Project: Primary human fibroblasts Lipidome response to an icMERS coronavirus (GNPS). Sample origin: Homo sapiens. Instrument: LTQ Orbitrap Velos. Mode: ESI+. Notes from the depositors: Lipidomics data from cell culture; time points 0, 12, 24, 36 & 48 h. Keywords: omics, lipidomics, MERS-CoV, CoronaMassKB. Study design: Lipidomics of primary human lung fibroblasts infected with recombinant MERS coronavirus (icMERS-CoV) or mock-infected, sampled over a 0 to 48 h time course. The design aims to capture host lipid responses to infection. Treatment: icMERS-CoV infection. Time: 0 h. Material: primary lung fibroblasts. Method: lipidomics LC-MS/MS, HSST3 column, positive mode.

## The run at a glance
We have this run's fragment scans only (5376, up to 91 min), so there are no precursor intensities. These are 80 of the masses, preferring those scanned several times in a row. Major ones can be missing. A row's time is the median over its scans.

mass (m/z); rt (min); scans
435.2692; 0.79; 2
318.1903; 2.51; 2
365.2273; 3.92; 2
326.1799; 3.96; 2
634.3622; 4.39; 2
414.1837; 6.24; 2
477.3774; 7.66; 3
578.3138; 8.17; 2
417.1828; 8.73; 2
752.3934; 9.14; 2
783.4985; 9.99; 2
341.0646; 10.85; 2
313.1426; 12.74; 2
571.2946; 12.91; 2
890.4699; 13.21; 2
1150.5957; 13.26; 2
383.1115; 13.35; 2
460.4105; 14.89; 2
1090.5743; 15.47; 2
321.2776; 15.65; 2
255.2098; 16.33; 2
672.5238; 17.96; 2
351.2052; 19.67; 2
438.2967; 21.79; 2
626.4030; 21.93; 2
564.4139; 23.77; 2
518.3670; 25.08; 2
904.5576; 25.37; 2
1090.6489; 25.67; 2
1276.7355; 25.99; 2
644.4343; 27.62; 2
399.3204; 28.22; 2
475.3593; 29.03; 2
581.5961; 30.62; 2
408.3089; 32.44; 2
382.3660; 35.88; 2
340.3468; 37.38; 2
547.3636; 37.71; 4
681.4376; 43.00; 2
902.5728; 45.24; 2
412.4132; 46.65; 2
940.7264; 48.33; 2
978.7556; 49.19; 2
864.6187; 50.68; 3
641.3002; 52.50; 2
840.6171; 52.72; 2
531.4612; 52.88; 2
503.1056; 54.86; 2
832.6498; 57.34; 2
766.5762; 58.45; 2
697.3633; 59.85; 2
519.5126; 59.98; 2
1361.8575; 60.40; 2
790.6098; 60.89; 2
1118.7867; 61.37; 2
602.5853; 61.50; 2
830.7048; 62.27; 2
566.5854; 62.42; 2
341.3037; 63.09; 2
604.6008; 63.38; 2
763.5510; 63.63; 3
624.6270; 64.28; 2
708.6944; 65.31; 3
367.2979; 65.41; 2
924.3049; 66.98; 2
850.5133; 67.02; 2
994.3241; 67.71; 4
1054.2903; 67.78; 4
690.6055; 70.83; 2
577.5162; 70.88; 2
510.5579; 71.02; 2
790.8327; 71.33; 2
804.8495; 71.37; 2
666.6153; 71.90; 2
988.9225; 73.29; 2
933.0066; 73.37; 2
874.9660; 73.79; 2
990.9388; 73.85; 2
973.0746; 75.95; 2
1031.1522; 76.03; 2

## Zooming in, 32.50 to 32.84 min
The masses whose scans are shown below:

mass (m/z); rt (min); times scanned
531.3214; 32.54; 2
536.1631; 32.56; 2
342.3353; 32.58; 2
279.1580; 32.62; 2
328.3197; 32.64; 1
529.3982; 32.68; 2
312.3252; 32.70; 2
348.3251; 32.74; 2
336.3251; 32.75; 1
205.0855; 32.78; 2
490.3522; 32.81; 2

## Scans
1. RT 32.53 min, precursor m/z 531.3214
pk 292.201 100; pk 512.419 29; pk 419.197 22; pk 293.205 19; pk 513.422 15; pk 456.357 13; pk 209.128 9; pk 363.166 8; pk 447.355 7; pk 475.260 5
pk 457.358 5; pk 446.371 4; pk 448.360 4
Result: Best ion formula, uncertain: C34H39N6+. A better scan would help confirm this.

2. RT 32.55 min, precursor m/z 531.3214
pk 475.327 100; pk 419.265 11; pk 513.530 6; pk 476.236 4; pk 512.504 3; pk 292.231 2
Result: Best ion formula, uncertain: C34H39N6+. A better scan would help confirm this. Much of the strong signal is not assigned to this ion.

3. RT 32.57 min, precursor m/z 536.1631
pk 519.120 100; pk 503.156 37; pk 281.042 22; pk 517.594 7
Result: Reads as siloxane background ion. A better scan would help confirm this.

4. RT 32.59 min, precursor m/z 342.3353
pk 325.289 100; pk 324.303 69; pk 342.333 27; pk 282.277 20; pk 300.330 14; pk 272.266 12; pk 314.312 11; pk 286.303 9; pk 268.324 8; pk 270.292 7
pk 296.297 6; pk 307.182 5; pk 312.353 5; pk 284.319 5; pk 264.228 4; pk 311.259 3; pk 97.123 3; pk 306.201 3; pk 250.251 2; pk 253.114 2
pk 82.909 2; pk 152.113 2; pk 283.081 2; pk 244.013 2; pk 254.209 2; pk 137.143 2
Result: Best ion formula, uncertain: C21H44NO2+. Much of the strong signal is not assigned to this ion.

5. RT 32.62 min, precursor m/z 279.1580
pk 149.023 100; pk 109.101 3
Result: [M+H]+ of C16H22O4; a weak lead is Dibutyl phthalate, CCCCOC(=O)c1ccccc1C(=O)OCCCC or something close to it.
Peak assignments:
  149.023 = C8H5O3+ (C8H18O lost)

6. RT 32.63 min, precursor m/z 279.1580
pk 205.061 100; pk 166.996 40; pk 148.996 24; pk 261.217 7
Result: Composition C16H23O4+; not identified further. A better scan would help confirm this. Much of the strong signal is not assigned to this ion.

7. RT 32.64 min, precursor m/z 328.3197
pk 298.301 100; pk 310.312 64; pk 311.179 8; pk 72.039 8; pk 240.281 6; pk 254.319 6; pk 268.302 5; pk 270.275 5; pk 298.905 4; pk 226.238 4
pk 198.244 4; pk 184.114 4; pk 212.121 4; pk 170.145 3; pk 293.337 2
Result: Best ion formula, uncertain: C20H42NO2+.

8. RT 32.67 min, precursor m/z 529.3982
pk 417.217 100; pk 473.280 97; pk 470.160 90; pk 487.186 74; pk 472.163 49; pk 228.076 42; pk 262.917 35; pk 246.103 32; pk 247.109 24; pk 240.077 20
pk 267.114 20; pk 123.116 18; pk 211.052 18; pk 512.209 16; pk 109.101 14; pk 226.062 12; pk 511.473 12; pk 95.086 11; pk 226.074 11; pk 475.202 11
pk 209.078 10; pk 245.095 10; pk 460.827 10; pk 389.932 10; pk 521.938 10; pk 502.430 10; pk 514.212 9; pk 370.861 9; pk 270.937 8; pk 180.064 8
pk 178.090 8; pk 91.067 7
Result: Best ion formula, uncertain: C32H53N2O4+. A better scan would help confirm this. Much of the strong signal is not assigned to this ion.

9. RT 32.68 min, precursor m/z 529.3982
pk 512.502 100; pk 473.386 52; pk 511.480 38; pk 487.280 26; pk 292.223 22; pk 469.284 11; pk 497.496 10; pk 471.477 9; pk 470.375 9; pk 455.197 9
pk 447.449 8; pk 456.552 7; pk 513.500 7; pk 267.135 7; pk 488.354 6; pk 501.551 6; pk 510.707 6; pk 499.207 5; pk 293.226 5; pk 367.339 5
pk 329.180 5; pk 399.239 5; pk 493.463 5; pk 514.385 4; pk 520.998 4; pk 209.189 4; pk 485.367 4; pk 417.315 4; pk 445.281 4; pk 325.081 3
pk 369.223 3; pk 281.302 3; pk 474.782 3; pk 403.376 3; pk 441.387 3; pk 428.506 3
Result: Best ion formula, uncertain: C32H53N2O4+. Much of the strong signal is not assigned to this ion.

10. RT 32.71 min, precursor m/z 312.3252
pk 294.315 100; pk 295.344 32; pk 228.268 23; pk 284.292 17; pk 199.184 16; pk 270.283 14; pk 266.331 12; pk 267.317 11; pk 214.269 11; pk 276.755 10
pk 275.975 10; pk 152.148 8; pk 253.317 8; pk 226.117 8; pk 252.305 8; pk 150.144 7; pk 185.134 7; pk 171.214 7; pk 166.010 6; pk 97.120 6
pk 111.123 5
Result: Composition C20H42NO+; not identified further.

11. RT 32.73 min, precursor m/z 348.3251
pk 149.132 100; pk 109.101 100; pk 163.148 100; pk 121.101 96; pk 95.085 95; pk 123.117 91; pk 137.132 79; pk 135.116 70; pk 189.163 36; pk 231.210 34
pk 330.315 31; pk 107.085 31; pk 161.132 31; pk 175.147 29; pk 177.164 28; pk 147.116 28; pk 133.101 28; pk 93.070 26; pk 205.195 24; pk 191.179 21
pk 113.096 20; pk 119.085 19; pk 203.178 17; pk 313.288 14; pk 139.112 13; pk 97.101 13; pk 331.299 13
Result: Composition C23H42NO+; not identified further.
Peak assignments:
  93.070 = C7H9+
  95.085 = C7H11+
  97.101 = C7H13+
  107.085 = C8H11+
  109.101 = C8H13+
  113.096 = C7H13O+
  119.085 = C9H11+
  121.101 = C9H13+
  123.117 = C9H15+
  133.101 = C10H13+
  135.116 = C10H15+
  137.132 = C10H17+
  139.112 = C9H15O+
  147.116 = C11H15+
  149.132 = C11H17+ (C12H25NO lost)
  161.132 = C12H17+ (C11H25NO lost)
  163.148 = C12H19+ (C11H23NO lost)
  175.147 = C13H19+ (C10H23NO lost)
  177.164 = C13H21+ (C10H21NO lost)
  189.163 = C14H21+ (C9H21NO lost)
  191.179 = C14H23+ (C9H19NO lost)
  203.178 = C15H23+ (C8H19NO lost)
  205.195 = C15H25+ (C8H17NO lost)
  231.210 = C17H27+ (C6H15NO lost)
  313.288 = C23H37+ (H2O + NH3 lost)
  330.315 = C23H40N+ (H2O lost)
  331.299 = C23H39O+ (NH3 lost)

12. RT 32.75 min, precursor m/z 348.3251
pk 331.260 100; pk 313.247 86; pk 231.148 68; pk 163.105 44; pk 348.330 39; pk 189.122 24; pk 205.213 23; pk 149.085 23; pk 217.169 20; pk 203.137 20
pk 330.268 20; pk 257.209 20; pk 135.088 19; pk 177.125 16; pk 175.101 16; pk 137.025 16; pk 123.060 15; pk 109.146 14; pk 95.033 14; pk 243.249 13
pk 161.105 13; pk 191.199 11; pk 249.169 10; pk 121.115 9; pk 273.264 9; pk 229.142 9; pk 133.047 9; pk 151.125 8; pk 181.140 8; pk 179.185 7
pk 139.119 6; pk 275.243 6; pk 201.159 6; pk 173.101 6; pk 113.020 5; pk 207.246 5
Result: Composition C23H42NO+; not identified further. A better scan would help confirm this. Much of the strong signal is not assigned to this ion.

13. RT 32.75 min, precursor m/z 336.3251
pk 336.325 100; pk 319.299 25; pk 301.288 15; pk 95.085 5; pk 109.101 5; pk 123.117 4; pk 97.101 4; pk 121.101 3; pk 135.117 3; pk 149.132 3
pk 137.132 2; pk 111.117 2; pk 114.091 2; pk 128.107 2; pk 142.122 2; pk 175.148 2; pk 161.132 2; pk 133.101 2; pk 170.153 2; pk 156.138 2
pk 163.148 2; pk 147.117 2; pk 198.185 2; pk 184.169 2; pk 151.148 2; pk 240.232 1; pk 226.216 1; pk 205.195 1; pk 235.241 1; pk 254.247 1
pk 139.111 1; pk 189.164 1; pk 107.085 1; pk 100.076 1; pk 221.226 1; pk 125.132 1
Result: Composition C22H42NO+; not identified further.
Peak assignments:
  95.085 = C7H11+
  97.101 = C7H13+
  100.076 = C5H10NO+
  107.085 = C8H11+
  109.101 = C8H13+
  111.117 = C8H15+
  114.091 = C6H12NO+
  121.101 = C9H13+
  123.117 = C9H15+
  125.132 = C9H17+
  128.107 = C7H14NO+
  133.101 = C10H13+
  135.117 = C10H15+
  137.132 = C10H17+ (C12H25NO lost)
  139.111 = C9H15O+ (C13H27N lost)
  142.122 = C8H16NO+ (C14H26 lost)
  147.117 = C11H15+
  149.132 = C11H17+ (C11H25NO lost)
  151.148 = C11H19+ (C11H23NO lost)
  156.138 = C9H18NO+ (C13H24 lost)
  161.132 = C12H17+
  163.148 = C12H19+ (C10H23NO lost)
  170.153 = C10H20NO+ (C12H22 lost)
  175.148 = C13H19+
  184.169 = C11H22NO+ (C11H20 lost)
  198.185 = C12H24NO+ (C10H18 lost)
  205.195 = C15H25+ (C7H17NO lost)
  221.226 = C16H29+ (C6H13NO lost)
  226.216 = C14H28NO+ (C8H14 lost)
  235.241 = C17H31+ (C5H11NO lost)
  240.232 = C15H30NO+ (C7H12 lost)
  254.247 = C16H32NO+ (C6H10 lost)
  301.288 = C22H37+ (H2O + NH3 lost)
  319.299 = C22H39O+ (NH3 lost)
  336.325 = C22H42NO+ (precursor)

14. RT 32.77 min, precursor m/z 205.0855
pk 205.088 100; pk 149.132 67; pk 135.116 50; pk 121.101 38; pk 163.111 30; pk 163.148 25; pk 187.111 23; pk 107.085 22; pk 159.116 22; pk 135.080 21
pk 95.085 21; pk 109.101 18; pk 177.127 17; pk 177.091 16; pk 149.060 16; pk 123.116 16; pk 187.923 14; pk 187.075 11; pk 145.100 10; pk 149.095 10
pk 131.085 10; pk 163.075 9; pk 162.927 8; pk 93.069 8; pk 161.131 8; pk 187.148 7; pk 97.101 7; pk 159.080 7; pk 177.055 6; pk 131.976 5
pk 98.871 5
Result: Composition C12H13O3+; not identified further. A better scan would help confirm this.

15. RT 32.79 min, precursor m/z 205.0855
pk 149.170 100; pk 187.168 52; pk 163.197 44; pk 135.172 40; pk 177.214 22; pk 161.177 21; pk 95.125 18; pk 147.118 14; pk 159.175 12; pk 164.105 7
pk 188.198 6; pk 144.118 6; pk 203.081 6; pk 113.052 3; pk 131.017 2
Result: Best ion formula, uncertain: C12H13O3+. A better scan would help confirm this. Much of the strong signal is not assigned to this ion.

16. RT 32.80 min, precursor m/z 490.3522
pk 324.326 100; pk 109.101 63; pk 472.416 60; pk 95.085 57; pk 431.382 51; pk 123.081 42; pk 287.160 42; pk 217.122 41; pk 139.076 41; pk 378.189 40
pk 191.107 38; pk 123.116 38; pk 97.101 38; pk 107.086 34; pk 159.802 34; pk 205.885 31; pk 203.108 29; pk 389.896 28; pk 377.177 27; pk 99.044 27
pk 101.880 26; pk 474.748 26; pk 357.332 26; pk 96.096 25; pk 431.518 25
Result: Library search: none. No formula scored well. Small ions: 123.081 C8H11O+, 109.101 C8H13+, 107.086 C8H11+, 99.044 C5H7O2+, 97.101 C7H13+, 95.085 C7H11+.

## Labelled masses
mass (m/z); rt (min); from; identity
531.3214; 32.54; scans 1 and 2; tentatively C34H39N6+
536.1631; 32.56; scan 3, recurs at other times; probably a siloxane background ion (perhaps background, or a peak's tail)
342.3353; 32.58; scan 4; tentatively C21H44NO2+ (the spectrum may be mixed)
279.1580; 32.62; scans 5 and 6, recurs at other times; tentatively Dibutyl phthalate or an isomer, C16H22O4 [M+H]+, usually a lab contaminant (perhaps background, or a peak's tail)
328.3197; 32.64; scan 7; tentatively C20H42NO2+
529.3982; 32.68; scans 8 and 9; tentatively C32H53N2O4+ (the spectrum may be mixed)
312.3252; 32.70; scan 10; probably C20H42NO+
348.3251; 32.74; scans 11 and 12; C23H42NO+
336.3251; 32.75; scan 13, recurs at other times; C22H42NO+ (perhaps background, or a peak's tail)
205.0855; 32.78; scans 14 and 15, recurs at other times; probably C12H13O3+ (perhaps background, or a peak's tail)
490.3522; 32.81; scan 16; unknown